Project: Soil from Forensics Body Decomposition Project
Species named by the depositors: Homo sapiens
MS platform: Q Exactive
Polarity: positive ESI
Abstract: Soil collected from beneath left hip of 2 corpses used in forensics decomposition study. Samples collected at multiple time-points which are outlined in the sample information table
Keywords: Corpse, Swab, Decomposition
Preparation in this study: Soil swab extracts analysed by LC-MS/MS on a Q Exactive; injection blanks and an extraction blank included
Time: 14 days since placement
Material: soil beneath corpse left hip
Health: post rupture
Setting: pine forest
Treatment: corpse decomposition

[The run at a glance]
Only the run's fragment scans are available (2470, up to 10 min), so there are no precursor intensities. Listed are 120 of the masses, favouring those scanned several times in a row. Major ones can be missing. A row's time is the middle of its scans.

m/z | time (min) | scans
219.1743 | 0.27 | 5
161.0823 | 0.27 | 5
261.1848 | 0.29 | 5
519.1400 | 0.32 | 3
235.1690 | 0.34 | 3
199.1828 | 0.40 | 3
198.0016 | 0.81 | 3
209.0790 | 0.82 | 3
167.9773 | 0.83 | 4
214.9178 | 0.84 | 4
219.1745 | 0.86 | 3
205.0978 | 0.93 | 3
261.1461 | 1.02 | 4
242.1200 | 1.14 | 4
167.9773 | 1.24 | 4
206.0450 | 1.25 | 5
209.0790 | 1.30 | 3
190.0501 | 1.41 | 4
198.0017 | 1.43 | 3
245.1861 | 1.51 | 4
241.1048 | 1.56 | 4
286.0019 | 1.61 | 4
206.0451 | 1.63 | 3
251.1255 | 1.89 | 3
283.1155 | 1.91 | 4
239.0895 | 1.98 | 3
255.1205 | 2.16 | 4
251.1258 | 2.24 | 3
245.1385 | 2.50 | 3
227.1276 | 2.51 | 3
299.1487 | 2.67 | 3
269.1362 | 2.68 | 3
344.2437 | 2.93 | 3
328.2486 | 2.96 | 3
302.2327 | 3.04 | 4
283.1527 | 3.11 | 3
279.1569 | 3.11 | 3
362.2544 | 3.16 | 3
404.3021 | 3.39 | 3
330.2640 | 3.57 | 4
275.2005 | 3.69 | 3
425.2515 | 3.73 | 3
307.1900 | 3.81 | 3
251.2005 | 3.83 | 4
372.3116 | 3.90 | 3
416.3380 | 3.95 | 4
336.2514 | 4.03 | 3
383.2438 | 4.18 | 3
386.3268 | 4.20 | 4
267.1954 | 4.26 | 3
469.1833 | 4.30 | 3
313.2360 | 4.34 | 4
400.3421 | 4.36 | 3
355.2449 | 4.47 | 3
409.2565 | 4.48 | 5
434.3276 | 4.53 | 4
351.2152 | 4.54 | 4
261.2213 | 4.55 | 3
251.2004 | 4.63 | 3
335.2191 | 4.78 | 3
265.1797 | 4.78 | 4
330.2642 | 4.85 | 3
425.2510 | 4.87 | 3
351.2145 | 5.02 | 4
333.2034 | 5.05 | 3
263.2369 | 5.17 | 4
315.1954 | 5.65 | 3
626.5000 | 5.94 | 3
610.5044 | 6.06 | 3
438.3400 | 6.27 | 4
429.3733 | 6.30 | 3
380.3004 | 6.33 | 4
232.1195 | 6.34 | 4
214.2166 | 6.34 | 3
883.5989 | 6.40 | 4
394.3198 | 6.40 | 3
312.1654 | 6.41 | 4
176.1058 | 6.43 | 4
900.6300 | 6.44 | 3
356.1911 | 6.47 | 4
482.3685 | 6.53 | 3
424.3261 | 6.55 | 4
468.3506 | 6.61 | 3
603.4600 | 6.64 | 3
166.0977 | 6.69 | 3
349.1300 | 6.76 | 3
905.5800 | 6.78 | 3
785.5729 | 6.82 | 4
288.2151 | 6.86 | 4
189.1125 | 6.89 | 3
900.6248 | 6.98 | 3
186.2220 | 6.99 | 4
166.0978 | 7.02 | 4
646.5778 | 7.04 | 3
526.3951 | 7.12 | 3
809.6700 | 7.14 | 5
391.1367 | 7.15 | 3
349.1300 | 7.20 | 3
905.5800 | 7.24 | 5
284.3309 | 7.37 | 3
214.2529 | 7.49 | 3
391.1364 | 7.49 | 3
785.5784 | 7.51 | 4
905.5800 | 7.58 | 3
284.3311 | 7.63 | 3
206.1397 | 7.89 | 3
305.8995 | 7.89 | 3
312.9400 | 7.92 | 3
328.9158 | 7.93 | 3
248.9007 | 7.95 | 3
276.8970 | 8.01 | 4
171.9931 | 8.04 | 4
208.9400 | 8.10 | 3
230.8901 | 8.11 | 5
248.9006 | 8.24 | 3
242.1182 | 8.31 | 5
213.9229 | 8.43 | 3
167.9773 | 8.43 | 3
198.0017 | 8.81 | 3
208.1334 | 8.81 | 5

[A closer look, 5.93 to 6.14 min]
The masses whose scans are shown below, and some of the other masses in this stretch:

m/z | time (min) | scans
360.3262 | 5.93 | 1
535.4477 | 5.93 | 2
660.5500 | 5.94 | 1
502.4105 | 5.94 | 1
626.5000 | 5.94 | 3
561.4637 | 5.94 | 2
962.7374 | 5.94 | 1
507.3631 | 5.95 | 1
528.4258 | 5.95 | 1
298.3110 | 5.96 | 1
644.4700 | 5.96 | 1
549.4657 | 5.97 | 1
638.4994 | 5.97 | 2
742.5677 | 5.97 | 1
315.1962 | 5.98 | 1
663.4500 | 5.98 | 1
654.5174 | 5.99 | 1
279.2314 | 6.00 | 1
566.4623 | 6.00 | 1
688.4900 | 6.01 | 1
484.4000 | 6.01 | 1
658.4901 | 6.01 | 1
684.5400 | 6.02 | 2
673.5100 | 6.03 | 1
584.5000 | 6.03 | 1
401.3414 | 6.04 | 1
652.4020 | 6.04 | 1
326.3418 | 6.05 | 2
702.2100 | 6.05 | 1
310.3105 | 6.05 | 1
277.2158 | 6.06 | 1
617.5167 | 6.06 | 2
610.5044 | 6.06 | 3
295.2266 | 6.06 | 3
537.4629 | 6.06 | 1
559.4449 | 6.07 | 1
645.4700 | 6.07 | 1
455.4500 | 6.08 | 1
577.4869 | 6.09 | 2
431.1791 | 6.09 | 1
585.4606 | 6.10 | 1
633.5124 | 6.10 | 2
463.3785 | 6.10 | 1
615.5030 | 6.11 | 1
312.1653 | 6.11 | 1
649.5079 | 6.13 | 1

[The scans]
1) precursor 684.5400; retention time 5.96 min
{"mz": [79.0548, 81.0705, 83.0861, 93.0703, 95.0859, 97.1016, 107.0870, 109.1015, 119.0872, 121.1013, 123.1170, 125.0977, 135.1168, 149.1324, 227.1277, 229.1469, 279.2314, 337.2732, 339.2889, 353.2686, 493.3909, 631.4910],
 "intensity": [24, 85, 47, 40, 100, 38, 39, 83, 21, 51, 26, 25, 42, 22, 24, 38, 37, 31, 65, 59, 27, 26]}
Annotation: The ion is C39H74NO8+. (p = 0.95).
Annotated peaks: 79.0548 = C6H7+ | 81.0705 = C6H9+ | 83.0861 = C6H11+ | 93.0703 = C7H9+ | 95.0859 = C7H11+ | 97.1016 = C7H13+ | 109.1015 = C8H13+ | 123.1170 = C9H15+ | 149.1324 = C11H17+ | 227.1277 = C12H19O4+ | 229.1469 = C15H19NO+• | 279.2314 = C18H31O2+ | 337.2732 = C21H37O3+ | 339.2889 = C21H39O3+ | 353.2686 = C21H37O4+ | 493.3909 = C30H53O5+ | 631.4910 = C39H67O6+ (2 H2O + NH3 lost)

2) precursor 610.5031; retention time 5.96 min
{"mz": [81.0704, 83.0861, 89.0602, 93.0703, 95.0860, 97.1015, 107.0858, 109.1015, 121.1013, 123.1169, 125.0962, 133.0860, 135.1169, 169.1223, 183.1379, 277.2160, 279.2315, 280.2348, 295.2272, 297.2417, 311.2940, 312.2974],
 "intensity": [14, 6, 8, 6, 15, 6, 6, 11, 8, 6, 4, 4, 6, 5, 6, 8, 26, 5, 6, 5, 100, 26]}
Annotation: Ion formula probably C36H68NO6+. (p = 0.55).
Annotated peaks: 81.0704 = C6H9+ | 83.0861 = C6H11+ | 93.0703 = C7H9+ | 95.0860 = C7H11+ | 97.1015 = C7H13+ | 107.0858 = C8H11+ | 109.1015 = C8H13+ | 123.1169 = C9H15+ | 125.0962 = C8H13O+ | 169.1223 = C10H17O2+ | 183.1379 = C11H19O2+ | 277.2160 = C18H29O2+ | 279.2315 = C18H31O2+ | 295.2272 = C18H31O3+ | 297.2417 = C18H33O3+ | 311.2940 = C20H39O2+

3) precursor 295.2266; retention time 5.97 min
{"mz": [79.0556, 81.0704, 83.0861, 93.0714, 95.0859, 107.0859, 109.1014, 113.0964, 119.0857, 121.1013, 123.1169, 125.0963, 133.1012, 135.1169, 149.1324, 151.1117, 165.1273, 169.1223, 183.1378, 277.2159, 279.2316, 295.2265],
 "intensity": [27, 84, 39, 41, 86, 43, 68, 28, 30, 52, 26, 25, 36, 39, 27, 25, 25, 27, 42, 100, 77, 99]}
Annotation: The ion is C18H31O3+. (p = 1.00).
Annotated peaks: 81.0704 = C6H9+ | 83.0861 = C6H11+ | 95.0859 = C7H11+ | 107.0859 = C8H11+ | 109.1014 = C8H13+ | 113.0964 = C7H13O+ | 119.0857 = C9H11+ | 123.1169 = C9H15+ | 125.0963 = C8H13O+ | 149.1324 = C11H17+ | 151.1117 = C10H15O+ | 165.1273 = C11H17O+ | 169.1223 = C10H17O2+ | 183.1378 = C11H19O2+ | 277.2159 = C18H29O2+ (H2O lost) | 295.2265 = C18H31O3+ precursor

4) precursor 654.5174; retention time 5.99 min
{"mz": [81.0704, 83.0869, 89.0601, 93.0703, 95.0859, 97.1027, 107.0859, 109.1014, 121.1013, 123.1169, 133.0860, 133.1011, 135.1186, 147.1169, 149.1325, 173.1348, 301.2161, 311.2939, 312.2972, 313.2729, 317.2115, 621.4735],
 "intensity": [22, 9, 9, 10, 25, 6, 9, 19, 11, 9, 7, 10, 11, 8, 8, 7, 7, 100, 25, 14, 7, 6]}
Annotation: Likely formula C34H68O10 ([M+NH4]+, ion C34H72NO10+). (p = 0.95).
Annotated peaks: 81.0704 = C6H9+ | 93.0703 = C7H9+ | 95.0859 = C7H11+ | 107.0859 = C8H11+ | 109.1014 = C8H13+ | 123.1169 = C9H15+ | 147.1169 = C11H15+ | 149.1325 = C11H17+ | 301.2161 = C20H29O2+ | 311.2939 = C20H39O2+ | 313.2729 = C19H37O3+ | 317.2115 = C20H29O3+
Chance of each structure for C34H68O10 [M+NH4]+: CCCCCCCCCCCCCCCCCC(=O)OCCOCCOCCOCCOCCOCCOCCOCCO, p=26% | other, p=74%

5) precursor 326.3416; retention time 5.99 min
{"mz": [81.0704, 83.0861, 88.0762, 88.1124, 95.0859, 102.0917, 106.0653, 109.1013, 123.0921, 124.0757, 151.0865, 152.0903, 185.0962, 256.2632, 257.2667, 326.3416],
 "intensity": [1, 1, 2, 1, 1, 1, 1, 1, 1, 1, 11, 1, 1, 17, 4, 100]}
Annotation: Likely amylamine-C16:0, CCCCCCCCCCCCCCCC(=O)NCCCCC or a close isomer (C21H43NO, [M+H]+). (p = 0.72).
Annotated peaks: 81.0704 = C6H9+ | 88.0762 = C4H10NO+ | 88.1124 = C5H14N+ | 95.0859 = C7H11+ | 102.0917 = C5H12NO+ | 109.1013 = C8H13+ | 256.2632 = C16H34NO+ (C5H10 lost) | 326.3416 = C21H44NO+ precursor

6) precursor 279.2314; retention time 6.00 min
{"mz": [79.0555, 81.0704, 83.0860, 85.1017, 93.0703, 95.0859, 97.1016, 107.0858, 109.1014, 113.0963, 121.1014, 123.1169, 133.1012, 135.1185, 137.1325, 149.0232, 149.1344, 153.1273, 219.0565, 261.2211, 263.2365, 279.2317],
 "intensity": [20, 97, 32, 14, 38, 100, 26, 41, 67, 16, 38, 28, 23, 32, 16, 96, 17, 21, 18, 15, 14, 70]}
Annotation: The ion is C18H31O2+. (p = 1.00). Likely class: Fatty Acyls.
Annotated peaks: 81.0704 = C6H9+ | 83.0860 = C6H11+ | 85.1017 = C6H13+ | 93.0703 = C7H9+ | 95.0859 = C7H11+ | 97.1016 = C7H13+ | 107.0858 = C8H11+ | 109.1014 = C8H13+ | 113.0963 = C7H13O+ | 123.1169 = C9H15+ | 137.1325 = C10H17+ | 153.1273 = C10H17O+ | 261.2211 = C18H29O+ (H2O lost) | 279.2317 = C18H31O2+ precursor

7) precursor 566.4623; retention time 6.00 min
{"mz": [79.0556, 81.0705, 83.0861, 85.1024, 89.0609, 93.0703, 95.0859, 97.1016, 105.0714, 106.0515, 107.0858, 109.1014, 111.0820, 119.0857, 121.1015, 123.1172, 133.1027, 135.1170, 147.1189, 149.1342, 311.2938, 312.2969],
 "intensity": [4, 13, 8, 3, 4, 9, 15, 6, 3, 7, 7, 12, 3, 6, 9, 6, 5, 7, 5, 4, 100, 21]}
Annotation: By mass alone: 123.1172 C9H15+, 119.0857 C9H11+, 109.1014 C8H13+, 107.0858 C8H11+, 97.1016 C7H13+, 95.0859 C7H11+, 93.0703 C7H9+, 83.0861 C6H11+, 81.0705 C6H9+.

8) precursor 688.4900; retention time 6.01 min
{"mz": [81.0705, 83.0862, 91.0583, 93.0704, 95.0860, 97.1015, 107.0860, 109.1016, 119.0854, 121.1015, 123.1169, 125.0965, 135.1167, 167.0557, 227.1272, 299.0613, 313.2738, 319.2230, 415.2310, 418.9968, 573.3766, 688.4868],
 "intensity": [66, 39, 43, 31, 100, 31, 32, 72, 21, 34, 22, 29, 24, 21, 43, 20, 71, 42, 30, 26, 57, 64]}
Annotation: By mass alone: 123.1169 C9H15+, 119.0854 C9H11+, 109.1016 C8H13+, 107.0860 C8H11+, 97.1015 C7H13+, 95.0860 C7H11+, 93.0704 C7H9+, 83.0862 C6H11+, 81.0705 C6H9+.

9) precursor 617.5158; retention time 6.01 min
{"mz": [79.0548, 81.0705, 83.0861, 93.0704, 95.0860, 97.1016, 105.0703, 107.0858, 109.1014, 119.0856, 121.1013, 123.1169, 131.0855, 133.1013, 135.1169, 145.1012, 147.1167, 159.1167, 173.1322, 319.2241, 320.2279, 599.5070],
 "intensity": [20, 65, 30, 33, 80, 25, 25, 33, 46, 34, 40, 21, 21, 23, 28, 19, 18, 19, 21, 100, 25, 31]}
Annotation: Ion formula probably C39H69O5+. (p = 0.70).
Annotated peaks: 79.0548 = C6H7+ | 81.0705 = C6H9+ | 83.0861 = C6H11+ | 93.0704 = C7H9+ | 95.0860 = C7H11+ | 97.1016 = C7H13+ | 105.0703 = C8H9+ | 107.0858 = C8H11+ | 109.1014 = C8H13+ | 119.0856 = C9H11+ | 123.1169 = C9H15+ | 131.0855 = C10H11+ | 145.1012 = C11H13+ | 147.1167 = C11H15+ | 159.1167 = C12H15+ | 173.1322 = C13H17+ | 599.5070 = C39H67O4+ (H2O lost)

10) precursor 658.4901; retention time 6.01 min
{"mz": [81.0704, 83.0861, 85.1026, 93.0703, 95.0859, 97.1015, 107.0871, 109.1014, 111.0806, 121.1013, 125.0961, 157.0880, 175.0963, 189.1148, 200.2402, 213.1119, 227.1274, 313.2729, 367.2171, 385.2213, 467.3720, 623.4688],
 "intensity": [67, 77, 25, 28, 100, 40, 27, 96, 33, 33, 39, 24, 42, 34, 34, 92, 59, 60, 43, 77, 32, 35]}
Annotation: Ion formula probably C36H68NO9+. (p = 0.81).
Annotated peaks: 81.0704 = C6H9+ | 83.0861 = C6H11+ | 93.0703 = C7H9+ | 95.0859 = C7H11+ | 97.1015 = C7H13+ | 109.1014 = C8H13+ | 111.0806 = C7H11O+ | 125.0961 = C8H13O+ | 157.0880 = C11H11N+• | 175.0963 = C8H15O4+ | 189.1148 = C12H15NO+• | 213.1119 = C11H17O4+ | 227.1274 = C12H19O4+ | 313.2729 = C19H37O3+ | 385.2213 = C20H33O7+ | 467.3720 = C28H51O5+

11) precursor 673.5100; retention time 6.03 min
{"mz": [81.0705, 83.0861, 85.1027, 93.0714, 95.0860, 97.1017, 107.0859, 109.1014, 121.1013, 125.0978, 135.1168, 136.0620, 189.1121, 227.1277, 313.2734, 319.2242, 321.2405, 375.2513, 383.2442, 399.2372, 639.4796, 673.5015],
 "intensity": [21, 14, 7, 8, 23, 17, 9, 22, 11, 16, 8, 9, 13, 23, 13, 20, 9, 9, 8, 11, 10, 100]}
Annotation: By mass alone: 109.1014 C8H13+, 107.0859 C8H11+, 97.1017 C7H13+, 95.0860 C7H11+, 83.0861 C6H11+, 81.0705 C6H9+.

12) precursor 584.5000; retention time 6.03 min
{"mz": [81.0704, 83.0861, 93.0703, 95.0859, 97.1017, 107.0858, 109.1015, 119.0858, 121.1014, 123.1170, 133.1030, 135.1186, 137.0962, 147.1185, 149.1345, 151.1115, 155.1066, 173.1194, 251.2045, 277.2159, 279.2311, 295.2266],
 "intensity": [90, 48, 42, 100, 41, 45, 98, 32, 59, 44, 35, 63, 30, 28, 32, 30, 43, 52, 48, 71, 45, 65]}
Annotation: By mass alone: 123.1170 C9H15+, 119.0858 C9H11+, 109.1015 C8H13+, 107.0858 C8H11+, 97.1017 C7H13+, 95.0859 C7H11+, 93.0703 C7H9+, 83.0861 C6H11+, 81.0704 C6H9+.

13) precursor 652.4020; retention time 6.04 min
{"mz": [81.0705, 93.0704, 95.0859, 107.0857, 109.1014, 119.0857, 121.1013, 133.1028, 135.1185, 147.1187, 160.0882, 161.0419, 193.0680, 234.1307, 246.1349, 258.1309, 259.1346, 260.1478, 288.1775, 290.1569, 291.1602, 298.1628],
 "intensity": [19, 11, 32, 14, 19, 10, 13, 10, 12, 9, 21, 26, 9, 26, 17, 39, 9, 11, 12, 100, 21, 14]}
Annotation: By mass alone: 119.0857 C9H11+, 109.1014 C8H13+, 107.0857 C8H11+, 95.0859 C7H11+, 93.0704 C7H9+, 81.0705 C6H9+.

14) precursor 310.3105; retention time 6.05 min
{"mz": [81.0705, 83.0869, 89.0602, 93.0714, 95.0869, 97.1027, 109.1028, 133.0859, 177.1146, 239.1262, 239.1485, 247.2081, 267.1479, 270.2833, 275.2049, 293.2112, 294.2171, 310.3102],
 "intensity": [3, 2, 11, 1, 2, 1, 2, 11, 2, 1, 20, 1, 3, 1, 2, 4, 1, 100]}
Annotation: The ion is C20H40NO+. A better scan would help confirm this.

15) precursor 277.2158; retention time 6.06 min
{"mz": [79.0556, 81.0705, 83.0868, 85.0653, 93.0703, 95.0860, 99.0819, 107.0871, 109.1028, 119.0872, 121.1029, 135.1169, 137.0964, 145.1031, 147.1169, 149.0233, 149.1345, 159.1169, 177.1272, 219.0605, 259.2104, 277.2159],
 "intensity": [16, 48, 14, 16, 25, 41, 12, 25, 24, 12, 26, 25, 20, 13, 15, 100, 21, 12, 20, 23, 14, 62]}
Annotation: The ion is C18H29O2+. Another ion of the same compound would help confirm this.

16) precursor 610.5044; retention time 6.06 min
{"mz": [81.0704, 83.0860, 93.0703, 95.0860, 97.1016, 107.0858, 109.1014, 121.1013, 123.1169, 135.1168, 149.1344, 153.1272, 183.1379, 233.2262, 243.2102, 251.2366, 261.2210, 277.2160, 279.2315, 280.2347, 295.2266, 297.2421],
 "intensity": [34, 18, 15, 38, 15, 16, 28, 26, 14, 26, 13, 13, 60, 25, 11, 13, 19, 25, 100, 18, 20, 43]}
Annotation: Ion formula probably C36H68NO6+. (p = 0.69).
Annotated peaks: 81.0704 = C6H9+ | 83.0860 = C6H11+ | 93.0703 = C7H9+ | 95.0860 = C7H11+ | 97.1016 = C7H13+ | 107.0858 = C8H11+ | 109.1014 = C8H13+ | 123.1169 = C9H15+ | 153.1272 = C10H17O+ | 183.1379 = C11H19O2+ | 233.2262 = C17H29+ | 243.2102 = C18H27+ | 251.2366 = C17H31O+ | 261.2210 = C18H29O+ | 277.2160 = C18H29O2+ | 279.2315 = C18H31O2+ | 295.2266 = C18H31O3+ | 297.2421 = C18H33O3+

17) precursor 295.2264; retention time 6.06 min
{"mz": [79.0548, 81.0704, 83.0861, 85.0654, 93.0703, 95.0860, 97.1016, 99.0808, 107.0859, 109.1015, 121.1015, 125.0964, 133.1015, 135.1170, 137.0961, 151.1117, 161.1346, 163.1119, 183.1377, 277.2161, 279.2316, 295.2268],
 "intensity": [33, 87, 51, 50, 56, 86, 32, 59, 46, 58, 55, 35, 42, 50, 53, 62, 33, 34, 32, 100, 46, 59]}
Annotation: The ion is C18H31O3+. (p = 1.00).
Annotated peaks: 79.0548 = C6H7+ | 81.0704 = C6H9+ | 83.0861 = C6H11+ | 85.0654 = C5H9O+ | 93.0703 = C7H9+ | 95.0860 = C7H11+ | 97.1016 = C7H13+ | 99.0808 = C6H11O+ | 107.0859 = C8H11+ | 109.1015 = C8H13+ | 125.0964 = C8H13O+ | 137.0961 = C9H13O+ | 151.1117 = C10H15O+ | 163.1119 = C11H15O+ | 183.1377 = C11H19O2+ | 277.2161 = C18H29O2+ (H2O lost) | 295.2268 = C18H31O3+ precursor

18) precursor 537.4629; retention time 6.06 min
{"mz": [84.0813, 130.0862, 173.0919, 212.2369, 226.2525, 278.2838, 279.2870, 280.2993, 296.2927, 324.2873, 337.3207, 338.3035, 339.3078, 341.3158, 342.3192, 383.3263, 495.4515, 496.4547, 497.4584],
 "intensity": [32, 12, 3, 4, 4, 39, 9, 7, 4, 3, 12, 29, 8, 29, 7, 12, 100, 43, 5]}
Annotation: Precursor loses C2H2O to 495.4515. By mass alone: 84.0813 C5H10N+. Often a marker: 84.0813 (lysine or pipecolate immonium); isomers are possible.

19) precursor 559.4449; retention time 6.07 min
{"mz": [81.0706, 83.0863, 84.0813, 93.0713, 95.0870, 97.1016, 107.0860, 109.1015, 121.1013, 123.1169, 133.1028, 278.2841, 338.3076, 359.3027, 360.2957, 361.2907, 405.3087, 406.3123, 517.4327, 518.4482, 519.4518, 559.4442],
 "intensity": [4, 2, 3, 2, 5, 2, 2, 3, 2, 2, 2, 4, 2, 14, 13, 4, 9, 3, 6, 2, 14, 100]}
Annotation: Precursor loses C2H2O to 517.4327. By mass alone: 123.1169 C9H15+, 109.1015 C8H13+, 107.0860 C8H11+, 97.1016 C7H13+, 84.0813 C5H10N+, 83.0863 C6H11+, 81.0706 C6H9+. Often a marker: 84.0813 (lysine or pipecolate immonium); isomers are possible.

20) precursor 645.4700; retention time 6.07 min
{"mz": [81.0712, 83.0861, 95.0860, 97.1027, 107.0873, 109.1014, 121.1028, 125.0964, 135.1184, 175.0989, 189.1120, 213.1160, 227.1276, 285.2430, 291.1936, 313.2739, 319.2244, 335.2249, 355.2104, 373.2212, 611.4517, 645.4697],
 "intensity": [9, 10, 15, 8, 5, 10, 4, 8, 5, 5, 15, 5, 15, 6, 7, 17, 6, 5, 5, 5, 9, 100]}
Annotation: Ion formula probably C37H66NaO7+. A better scan would help confirm this. (p = 0.83).
Annotated peaks: 83.0861 = C6H11+ | 95.0860 = C7H11+ | 109.1014 = C8H13+ | 125.0964 = C8H13O+ | 189.1120 = C9H17O4+ | 227.1276 = C12H19O4+ | 285.2430 = C17H33O3+ | 291.1936 = C16H28NaO3+ | 313.2739 = C19H37O3+ | 319.2244 = C18H32NaO3+ | 645.4697 = C37H66NaO7+ precursor
Chance of each structure for C37H66O7 [M+Na]+: Bullatacin, CCCCCCCCCCC(O)C1CCC(C2CCC(C(O)CCCCCCCCCCC(O)CC3=CC(C)OC3=O)O2)O1, p=8% | Squamocin, CCCCCCC(O)CCCC(O)C1CCC(C2CCC(C(O)CCCCCCCCCCCCC3=CC(C)OC3=O)O2)O1, p=4% | Bullatacinone, CCCCCCCCCCC(O)C1CCC(C2CCC(C(O)CCCCCCCCCCC3CC(CC(C)=O)C(=O)O3)O2)O1, p=3% | other, p=85%

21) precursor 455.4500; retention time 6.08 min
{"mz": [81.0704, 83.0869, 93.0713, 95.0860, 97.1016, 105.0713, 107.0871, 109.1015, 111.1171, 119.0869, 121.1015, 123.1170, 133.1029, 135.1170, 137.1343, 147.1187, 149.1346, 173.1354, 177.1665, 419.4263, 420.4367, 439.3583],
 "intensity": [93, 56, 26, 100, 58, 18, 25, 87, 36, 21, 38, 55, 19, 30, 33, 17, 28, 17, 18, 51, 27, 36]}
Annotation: Ion formula probably C29H59O3+. (p = 0.69).
Annotated peaks: 81.0704 = C6H9+ | 95.0860 = C7H11+ | 97.1016 = C7H13+ | 109.1015 = C8H13+ | 111.1171 = C8H15+ | 123.1170 = C9H15+ | 419.4263 = C29H55O+ (2 H2O lost)

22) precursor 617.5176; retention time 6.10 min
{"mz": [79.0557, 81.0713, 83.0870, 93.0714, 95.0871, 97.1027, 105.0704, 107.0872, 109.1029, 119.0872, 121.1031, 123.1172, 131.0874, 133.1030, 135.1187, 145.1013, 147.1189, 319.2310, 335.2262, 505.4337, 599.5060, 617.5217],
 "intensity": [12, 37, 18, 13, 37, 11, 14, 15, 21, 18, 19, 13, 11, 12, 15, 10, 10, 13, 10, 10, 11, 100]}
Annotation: Precursor loses H2O to 599.5060. By mass alone: 145.1013 C11H13+, 123.1172 C9H15+, 105.0704 C8H9+.

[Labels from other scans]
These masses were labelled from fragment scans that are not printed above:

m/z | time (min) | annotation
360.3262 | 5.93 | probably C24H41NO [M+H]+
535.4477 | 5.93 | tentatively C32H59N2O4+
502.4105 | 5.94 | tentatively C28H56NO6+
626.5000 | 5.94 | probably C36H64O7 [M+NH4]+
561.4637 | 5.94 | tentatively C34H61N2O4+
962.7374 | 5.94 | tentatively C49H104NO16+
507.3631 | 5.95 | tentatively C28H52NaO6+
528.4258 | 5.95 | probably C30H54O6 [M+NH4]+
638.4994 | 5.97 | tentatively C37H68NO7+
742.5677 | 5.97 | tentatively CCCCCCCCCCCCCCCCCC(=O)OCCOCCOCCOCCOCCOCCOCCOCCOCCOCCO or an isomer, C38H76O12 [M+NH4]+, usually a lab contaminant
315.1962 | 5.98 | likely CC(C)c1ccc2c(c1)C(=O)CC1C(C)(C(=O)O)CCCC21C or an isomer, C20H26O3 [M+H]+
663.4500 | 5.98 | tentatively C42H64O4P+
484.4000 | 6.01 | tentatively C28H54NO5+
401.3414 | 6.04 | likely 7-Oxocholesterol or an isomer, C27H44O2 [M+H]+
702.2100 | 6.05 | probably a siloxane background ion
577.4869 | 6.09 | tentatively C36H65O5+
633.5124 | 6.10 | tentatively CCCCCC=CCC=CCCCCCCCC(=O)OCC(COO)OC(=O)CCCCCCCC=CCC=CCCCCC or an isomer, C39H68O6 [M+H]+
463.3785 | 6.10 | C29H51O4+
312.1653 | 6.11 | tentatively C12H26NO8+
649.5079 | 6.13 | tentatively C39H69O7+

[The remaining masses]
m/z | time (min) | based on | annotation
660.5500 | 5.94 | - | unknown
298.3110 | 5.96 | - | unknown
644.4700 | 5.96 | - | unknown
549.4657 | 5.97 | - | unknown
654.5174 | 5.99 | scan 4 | probably C34H68O10 [M+NH4]+
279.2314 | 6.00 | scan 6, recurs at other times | C18H31O2+ (perhaps background, or a peak's tail)
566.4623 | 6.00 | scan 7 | unknown
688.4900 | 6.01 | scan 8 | unknown
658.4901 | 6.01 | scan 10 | tentatively C36H68NO9+
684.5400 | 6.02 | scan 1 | C39H74NO8+
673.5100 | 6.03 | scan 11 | unknown
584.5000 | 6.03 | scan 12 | unknown
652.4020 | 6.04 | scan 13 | unknown
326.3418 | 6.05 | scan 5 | likely amylamine-C16:0 or an isomer, C21H43NO [M+H]+, usually a lab contaminant
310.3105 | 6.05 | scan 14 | probably C20H40NO+
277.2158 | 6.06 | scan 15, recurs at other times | probably C18H29O2+ (perhaps background, or a peak's tail)
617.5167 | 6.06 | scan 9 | tentatively C39H69O5+
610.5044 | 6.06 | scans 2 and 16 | tentatively C36H68NO6+
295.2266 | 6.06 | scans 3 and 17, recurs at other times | C18H31O3+ (perhaps background, or a peak's tail)
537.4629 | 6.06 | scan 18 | unknown
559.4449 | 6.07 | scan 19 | unknown
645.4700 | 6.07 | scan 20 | tentatively C37H66NaO7+
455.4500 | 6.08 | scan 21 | tentatively C29H59O3+
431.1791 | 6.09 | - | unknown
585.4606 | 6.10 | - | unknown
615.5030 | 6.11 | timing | probably [M+H-H2O]+ of the molecule that gives 633.5124 (C39H68O6)

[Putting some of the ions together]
- At 6.10 min, 2 masses probably come from one molecule, tentatively CCCCCC=CCC=CCCCCCCCC(=O)OCC(COO)OC(=O)CCCCCCCC=CCC=CCCCCC or an isomer (C39H68O6): 633.5124 [M+H]+ and 615.5030 [M+H-H2O]+.